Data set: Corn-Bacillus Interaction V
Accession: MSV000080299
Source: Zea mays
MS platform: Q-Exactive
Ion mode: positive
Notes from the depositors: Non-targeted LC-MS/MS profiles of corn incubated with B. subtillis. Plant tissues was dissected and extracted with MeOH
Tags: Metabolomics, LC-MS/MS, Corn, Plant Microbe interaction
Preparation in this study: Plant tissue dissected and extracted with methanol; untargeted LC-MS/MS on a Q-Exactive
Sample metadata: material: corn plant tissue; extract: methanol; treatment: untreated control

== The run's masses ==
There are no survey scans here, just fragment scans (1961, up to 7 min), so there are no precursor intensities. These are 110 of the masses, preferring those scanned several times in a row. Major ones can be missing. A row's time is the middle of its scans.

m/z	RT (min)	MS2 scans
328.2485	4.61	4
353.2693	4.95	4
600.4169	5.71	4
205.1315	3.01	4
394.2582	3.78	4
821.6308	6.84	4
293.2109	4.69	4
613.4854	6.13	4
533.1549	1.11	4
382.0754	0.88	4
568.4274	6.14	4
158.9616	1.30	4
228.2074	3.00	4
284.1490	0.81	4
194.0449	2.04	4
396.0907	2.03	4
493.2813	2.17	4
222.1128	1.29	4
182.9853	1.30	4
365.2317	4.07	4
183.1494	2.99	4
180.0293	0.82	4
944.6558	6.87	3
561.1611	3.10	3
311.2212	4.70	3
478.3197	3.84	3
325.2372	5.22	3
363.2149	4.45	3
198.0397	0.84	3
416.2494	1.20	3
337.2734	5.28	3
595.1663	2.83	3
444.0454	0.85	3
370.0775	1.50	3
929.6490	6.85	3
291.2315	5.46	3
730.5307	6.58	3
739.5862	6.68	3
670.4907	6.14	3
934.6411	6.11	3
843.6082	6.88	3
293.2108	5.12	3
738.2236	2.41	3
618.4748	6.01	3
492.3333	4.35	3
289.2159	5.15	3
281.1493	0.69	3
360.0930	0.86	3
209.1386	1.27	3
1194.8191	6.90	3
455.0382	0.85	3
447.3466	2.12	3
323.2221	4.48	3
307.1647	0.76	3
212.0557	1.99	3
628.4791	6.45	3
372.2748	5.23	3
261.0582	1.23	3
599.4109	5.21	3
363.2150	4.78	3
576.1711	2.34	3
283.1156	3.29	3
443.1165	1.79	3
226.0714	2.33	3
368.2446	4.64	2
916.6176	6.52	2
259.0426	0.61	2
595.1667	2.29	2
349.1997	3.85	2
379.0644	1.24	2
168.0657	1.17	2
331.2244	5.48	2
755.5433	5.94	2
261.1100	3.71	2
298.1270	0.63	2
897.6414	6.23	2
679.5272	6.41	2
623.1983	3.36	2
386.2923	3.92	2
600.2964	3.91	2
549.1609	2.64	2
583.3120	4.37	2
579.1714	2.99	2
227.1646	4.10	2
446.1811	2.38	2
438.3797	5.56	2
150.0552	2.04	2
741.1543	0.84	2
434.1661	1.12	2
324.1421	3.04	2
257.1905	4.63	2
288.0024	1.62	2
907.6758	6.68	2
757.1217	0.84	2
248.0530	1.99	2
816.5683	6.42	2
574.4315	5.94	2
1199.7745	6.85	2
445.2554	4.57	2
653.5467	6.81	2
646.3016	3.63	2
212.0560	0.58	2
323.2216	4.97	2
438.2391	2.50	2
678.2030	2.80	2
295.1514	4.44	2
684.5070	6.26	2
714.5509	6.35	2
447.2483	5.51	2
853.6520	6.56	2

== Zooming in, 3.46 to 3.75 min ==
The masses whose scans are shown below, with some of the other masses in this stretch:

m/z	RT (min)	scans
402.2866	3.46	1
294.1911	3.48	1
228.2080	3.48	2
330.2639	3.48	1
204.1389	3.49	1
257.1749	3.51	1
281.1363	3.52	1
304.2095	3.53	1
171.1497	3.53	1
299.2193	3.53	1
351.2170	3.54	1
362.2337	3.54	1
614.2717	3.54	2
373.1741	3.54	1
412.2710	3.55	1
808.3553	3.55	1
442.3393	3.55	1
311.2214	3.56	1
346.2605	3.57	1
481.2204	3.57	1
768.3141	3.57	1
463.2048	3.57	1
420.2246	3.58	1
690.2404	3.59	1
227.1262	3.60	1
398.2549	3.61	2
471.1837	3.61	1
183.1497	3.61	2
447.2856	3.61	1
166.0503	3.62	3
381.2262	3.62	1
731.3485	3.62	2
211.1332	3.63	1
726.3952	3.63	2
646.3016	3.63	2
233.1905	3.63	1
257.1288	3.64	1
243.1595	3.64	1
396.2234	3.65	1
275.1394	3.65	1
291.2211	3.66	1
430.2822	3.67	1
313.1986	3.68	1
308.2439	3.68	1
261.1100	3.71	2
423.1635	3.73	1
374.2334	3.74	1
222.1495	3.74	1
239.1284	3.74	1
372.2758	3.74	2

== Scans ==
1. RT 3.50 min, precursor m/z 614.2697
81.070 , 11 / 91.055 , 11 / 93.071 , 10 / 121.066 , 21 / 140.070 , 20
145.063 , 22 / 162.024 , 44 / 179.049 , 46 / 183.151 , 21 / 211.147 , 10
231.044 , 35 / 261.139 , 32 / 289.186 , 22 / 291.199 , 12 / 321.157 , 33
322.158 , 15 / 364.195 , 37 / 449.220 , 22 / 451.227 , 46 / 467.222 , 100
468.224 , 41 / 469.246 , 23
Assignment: By mass alone: 93.071 C7H9+, 91.055 C7H7+, 81.070 C6H9+. Formula: undetermined. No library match.

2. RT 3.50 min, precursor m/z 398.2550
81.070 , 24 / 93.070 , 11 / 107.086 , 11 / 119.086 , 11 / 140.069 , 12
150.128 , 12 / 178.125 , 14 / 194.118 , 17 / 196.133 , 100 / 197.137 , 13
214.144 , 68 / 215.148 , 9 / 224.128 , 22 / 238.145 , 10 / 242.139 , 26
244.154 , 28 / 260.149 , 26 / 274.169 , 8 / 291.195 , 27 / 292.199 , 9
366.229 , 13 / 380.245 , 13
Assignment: Losses from the precursor: H2O to 380.245, CH4O to 366.229. Formula candidates: C21H36NO6+, score 0.88. If right, neutral C21H35NO6, [M+H]+. If C21H36NO6+: fragment formulas: 380.245 C21H34NO5+, 366.229 C20H32NO5+, 291.195 C18H27O3+, 260.149 C12H22NO5+, 244.154 C12H22NO4+, 242.139 C12H20NO4+, 238.145 C13H20NO3+, 224.128 C12H18NO3+, 214.144 C11H20NO3+, 196.133 C11H18NO2+, 194.118 C11H16NO2+, 150.128 C10H16N+, 119.086 C9H11+, 107.086 C8H11+, 93.070 C7H9+, 81.070 C6H9+. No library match.

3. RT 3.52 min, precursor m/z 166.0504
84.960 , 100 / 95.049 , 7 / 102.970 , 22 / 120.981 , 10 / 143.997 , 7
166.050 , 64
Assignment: Likely calcium adduct ion: CaC2H12N3O3+.

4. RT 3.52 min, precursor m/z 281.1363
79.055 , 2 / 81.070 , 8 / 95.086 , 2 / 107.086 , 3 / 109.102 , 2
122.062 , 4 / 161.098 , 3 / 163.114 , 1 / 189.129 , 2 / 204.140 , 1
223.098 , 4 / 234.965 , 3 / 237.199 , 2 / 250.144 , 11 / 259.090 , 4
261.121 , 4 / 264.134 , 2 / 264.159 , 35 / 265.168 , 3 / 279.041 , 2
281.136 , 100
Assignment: Ion formula C13H22NaO5+; adduct and structure open. A better scan would help confirm this.

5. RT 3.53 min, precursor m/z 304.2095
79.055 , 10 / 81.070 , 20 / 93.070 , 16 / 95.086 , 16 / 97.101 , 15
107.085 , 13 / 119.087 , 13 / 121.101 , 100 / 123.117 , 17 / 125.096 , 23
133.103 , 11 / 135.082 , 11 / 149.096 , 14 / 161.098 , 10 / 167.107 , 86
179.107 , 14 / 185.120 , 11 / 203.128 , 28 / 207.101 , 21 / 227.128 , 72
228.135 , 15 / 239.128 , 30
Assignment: By mass alone: 123.117 C9H15+, 121.101 C9H13+, 107.085 C8H11+, 97.101 C7H13+, 95.086 C7H11+, 93.070 C7H9+, 81.070 C6H9+, 79.055 C6H7+. Formula: undetermined. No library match.

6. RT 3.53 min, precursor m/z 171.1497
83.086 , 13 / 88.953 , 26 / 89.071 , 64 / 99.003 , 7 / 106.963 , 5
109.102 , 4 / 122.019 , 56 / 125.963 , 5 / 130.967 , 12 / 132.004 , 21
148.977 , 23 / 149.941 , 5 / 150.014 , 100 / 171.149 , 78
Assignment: Ion formula probably C9H19N2O+. The call may need more than this one scan. Much of the strong signal is not assigned to this ion.

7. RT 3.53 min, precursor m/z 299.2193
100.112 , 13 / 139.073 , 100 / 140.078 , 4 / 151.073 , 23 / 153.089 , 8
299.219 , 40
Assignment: Ion C13H27N6O2+, likely [M+H]+ of C13H26N6O2; structure open.
Annotated peaks: 100.112 = C6H14N+ loss of C7H13N5O2; 299.219 = precursor
Ranked candidates for C13H26N6O2 [M+H]+: 0.42 2-N,4-N-bis(butoxymethyl)-1,3,5-triazine-2,4,6-triamine, CCCCOCNc1nc(N)nc(NCOCCCC)n1; 0.22 2-N,2-N-bis(butoxymethyl)-1,3,5-triazine-2,4,6-triamine, CCCCOCN(COCCCC)c1nc(N)nc(N)n1; 0.36 not listed

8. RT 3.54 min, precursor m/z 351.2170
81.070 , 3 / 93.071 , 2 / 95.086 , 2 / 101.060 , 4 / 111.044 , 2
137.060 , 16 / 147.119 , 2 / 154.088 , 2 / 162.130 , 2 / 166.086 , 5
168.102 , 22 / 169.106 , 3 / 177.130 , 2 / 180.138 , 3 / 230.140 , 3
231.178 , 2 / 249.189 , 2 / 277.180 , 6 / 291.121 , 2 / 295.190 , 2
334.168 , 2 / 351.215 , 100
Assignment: Ion formula probably C20H31O5+. A better scan would help confirm this.

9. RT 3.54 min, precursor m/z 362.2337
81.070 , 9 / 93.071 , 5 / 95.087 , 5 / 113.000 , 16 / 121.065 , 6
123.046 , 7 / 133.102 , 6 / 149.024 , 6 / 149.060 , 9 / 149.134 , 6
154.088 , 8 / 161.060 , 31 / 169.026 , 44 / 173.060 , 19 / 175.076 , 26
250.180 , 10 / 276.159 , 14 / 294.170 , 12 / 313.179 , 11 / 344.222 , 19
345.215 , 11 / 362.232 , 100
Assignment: Ion formula probably C21H32NO4+.
Annotated peaks: 81.070 = C6H9+; 95.087 = C7H11+; 121.065 = C8H9O+; 133.102 = C10H13+; 149.024 = C8H5O3+; 149.060 = C9H9O2+; 161.060 = C10H9O2+; 173.060 = C11H9O2+ loss of C10H23NO2; 175.076 = C11H11O2+ loss of C10H21NO2; 250.180 = C15H24NO2+ loss of C6H8O2; 276.159 = C16H22NO3+ loss of C5H10O; 294.170 = C16H24NO4+ loss of C5H8; 313.179 = C20H25O3+; 344.222 = C21H30NO3+ loss of H2O; 362.232 = precursor

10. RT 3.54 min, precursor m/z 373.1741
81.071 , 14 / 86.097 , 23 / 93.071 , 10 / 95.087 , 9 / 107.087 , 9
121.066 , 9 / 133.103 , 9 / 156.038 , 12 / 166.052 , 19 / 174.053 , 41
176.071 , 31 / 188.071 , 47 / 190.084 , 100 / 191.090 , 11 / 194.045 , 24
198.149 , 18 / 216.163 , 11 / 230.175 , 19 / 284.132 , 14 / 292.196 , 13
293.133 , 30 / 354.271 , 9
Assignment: By mass alone: 121.066 C8H9O+, 95.087 C7H11+, 93.071 C7H9+, 86.097 C5H12N+, 81.071 C6H9+. Possible markers: 86.097 (leucine or isoleucine immonium). Formula: undetermined. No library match.

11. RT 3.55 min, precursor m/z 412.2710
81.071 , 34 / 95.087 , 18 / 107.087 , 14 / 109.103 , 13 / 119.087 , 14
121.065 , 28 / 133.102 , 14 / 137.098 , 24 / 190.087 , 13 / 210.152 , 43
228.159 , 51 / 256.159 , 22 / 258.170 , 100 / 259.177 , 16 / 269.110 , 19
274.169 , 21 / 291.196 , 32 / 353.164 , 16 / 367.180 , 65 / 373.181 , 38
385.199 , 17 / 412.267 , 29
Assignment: By mass alone: 107.087 C8H11+, 95.087 C7H11+, 81.071 C6H9+. Formula: undetermined. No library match.

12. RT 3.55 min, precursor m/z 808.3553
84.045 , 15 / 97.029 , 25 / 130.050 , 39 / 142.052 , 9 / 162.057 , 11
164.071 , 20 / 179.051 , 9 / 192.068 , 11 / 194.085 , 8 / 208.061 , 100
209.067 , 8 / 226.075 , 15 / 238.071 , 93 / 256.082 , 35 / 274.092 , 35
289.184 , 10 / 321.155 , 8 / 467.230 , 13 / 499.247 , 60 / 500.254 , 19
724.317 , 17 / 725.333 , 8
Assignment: By mass alone: 130.050 C5H8NO3+, 84.045 C4H6NO+. Formula: undetermined. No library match.

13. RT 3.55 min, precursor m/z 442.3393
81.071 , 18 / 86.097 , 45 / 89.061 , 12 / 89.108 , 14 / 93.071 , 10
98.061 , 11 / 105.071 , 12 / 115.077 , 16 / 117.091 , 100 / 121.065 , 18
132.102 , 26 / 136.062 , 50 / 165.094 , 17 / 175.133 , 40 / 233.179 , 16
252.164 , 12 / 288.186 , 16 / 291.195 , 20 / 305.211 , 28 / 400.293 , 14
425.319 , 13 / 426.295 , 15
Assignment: Ion formula probably C21H48NO8+. Another ion of the same compound would help confirm this.
Annotated peaks: 81.071 = C6H9+; 93.071 = C7H9+; 117.091 = C6H13O2+; 121.065 = C8H9O+; 175.133 = C9H19O3+; 233.179 = C15H23NO+•

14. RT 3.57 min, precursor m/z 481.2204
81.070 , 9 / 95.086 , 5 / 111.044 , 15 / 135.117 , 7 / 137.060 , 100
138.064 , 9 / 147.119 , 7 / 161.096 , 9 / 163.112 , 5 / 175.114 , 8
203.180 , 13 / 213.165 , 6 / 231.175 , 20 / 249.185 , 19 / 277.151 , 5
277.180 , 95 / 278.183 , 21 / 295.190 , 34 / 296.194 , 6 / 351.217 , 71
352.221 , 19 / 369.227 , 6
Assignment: By mass alone: 135.117 C10H15+, 95.086 C7H11+, 81.070 C6H9+. Formula: undetermined. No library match.

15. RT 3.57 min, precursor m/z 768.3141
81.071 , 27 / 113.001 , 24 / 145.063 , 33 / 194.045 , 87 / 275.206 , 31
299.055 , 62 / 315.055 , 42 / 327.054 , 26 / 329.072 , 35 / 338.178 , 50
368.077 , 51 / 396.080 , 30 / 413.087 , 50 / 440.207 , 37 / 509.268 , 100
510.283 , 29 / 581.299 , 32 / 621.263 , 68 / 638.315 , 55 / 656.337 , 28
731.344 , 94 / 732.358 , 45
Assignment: By mass alone: 81.071 C6H9+. Formula: undetermined. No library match.

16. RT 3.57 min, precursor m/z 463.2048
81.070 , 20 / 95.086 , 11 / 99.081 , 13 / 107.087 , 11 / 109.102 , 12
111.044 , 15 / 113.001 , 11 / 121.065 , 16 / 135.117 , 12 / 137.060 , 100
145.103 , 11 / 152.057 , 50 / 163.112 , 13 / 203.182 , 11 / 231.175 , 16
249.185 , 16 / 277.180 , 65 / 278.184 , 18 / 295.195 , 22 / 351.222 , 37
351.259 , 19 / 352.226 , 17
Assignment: By mass alone: 135.117 C10H15+, 95.086 C7H11+, 81.070 C6H9+. Formula: undetermined. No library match.

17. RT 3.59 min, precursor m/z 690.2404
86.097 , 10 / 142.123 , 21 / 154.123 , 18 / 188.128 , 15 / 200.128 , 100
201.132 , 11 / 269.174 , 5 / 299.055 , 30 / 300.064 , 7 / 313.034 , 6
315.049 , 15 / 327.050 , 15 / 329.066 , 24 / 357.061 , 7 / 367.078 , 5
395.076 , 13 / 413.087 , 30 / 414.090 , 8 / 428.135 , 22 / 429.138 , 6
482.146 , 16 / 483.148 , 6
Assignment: By mass alone: 86.097 C5H12N+. Formula candidates: C33H40NO15+, score 0.28. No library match.

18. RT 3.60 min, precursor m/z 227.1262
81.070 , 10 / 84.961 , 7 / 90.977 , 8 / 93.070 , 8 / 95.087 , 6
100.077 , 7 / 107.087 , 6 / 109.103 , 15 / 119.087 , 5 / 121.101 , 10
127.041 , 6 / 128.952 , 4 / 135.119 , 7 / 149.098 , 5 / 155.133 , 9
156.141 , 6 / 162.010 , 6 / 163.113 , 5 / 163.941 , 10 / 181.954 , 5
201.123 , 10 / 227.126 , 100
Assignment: By mass alone: 121.101 C9H13+, 93.070 C7H9+, 81.070 C6H9+. Formula: undetermined. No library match.

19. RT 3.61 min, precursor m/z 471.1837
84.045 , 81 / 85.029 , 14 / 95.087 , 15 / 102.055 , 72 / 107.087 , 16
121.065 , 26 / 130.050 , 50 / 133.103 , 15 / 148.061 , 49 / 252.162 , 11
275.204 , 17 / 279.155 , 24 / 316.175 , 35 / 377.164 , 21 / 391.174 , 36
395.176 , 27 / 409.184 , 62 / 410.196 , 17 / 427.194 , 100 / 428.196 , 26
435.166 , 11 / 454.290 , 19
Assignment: Losses from the precursor: CO2 to 427.194. By mass alone: 130.050 C5H8NO3+, 121.065 C8H9O+, 102.055 C4H8NO2+, 95.087 C7H11+, 85.029 C4H5O2+, 84.045 C4H6NO+. Possible markers: 84.045 (glutamate or glutamine fragment). Formula: undetermined. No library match.

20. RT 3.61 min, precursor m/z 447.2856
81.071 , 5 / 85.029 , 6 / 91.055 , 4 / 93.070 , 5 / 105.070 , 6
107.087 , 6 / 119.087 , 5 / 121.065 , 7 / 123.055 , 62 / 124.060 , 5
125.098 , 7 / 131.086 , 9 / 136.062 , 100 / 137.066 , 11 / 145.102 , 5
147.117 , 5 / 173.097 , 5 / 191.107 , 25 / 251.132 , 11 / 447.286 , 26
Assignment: By mass alone: 145.102 C11H13+, 131.086 C10H11+, 105.070 C8H9+, 93.070 C7H9+, 85.029 C4H5O2+. Formula: undetermined. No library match.

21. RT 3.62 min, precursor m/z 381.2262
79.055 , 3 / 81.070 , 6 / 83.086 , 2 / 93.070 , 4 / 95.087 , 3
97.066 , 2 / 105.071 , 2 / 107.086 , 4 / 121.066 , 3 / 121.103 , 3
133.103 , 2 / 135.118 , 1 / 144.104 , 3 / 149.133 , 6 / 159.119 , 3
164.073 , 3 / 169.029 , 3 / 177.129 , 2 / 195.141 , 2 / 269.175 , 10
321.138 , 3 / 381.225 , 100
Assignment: Ion formula probably C21H33O6+. A better scan would help confirm this.
Annotated peaks: 79.055 = C6H7+; 81.070 = C6H9+; 83.086 = C6H11+; 93.070 = C7H9+; 95.087 = C7H11+; 107.086 = C8H11+; 135.118 = C10H15+; 149.133 = C11H17+; 177.129 = C12H17O+; 269.175 = C15H25O4+ loss of C6H8O2; 381.225 = precursor

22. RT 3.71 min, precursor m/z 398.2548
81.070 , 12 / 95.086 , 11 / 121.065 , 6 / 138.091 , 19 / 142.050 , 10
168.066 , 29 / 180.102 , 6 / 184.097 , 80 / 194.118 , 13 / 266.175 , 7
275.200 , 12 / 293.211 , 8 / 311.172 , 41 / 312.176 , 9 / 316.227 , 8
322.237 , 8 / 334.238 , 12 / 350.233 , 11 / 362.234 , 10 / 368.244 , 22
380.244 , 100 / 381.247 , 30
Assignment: Ion formula probably C21H36NO6+.
Annotated peaks: 81.070 = C6H9+; 95.086 = C7H11+; 121.065 = C8H9O+; 138.091 = C8H12NO+; 142.050 = C6H8NO3+; 168.066 = C8H10NO3+; 180.102 = C10H14NO2+; 184.097 = C9H14NO3+; 194.118 = C11H16NO2+; 266.175 = C15H24NO3+ loss of C6H12O3; 275.200 = C18H27O2+ loss of C3H9NO4; 293.211 = C18H29O3+ loss of C3H7NO3; 311.172 = C16H25NO5+•; 316.227 = C20H30NO2+; 322.237 = C19H32NO3+ loss of C2H4O3; 334.238 = C20H32NO3+ loss of CH2O2 + H2O; 350.233 = C20H32NO4+ loss of CH4O2; 362.234 = C21H32NO4+ loss of 2 H2O; 368.244 = C20H34NO5+ loss of CH2O; 380.244 = C21H34NO5+ loss of H2O

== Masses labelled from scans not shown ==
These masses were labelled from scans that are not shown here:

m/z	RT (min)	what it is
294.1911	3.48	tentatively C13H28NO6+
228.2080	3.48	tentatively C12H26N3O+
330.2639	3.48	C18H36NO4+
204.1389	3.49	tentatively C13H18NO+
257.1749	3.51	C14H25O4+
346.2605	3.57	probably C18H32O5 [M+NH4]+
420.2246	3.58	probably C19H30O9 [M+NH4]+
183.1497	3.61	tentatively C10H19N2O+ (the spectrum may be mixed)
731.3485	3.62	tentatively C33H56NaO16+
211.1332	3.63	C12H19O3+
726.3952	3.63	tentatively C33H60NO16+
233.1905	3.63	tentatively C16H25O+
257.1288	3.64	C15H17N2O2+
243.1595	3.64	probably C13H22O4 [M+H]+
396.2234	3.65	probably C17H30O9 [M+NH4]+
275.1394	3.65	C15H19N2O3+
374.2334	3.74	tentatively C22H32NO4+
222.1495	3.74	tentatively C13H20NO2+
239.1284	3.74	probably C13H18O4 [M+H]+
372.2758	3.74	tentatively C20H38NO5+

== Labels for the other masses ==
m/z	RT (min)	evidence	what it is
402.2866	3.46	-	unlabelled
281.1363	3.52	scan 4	probably C13H22NaO5+
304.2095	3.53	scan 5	unlabelled
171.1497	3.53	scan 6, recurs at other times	tentatively C9H19N2O+ (the spectrum may be mixed) (perhaps background, or a peak's tail)
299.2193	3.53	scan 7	probably C13H26N6O2 [M+H]+
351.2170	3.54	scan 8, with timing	tentatively C20H31O5+, though it may just be [M+Na]+ of the molecule that gives 346.2605 (C18H32O5)
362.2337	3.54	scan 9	tentatively C21H32NO4+
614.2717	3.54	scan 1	unlabelled
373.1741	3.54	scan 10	unlabelled
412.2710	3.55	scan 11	unlabelled
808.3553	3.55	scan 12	unlabelled
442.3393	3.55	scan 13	tentatively C21H48NO8+
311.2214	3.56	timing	probably [M+H-H2O]+ of the molecule that gives 346.2605 (C18H32O5)
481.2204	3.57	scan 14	unlabelled
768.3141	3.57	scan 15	unlabelled
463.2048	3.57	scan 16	unlabelled
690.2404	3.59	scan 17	unlabelled
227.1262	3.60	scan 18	unlabelled
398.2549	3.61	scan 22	tentatively C21H36NO6+
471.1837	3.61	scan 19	unlabelled
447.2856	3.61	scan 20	unlabelled
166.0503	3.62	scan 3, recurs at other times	probably a calcium adduct ion (perhaps background, or a peak's tail)
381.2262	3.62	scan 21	tentatively C21H33O6+
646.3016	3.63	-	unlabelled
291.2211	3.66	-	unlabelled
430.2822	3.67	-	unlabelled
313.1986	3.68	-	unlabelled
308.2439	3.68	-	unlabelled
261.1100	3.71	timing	probably [M+Na]+ of the molecule that gives 239.1284 (C13H18O4)
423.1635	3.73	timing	probably [M+2Na-H]+ of the molecule that gives 396.2234 (C17H30O9)

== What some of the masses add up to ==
- At 3.57 min, 2 masses probably come from one molecule, C18H32O5: 346.2605 [M+NH4]+ and 311.2214 [M+H-H2O]+.
- At 3.65 min, 2 masses probably come from one molecule, C17H30O9: 396.2234 [M+NH4]+ and 423.1635 [M+2Na-H]+.
- At 3.74 min, 2 masses probably come from one molecule, C13H18O4: 239.1284 [M+H]+ and 261.1100 [M+Na]+.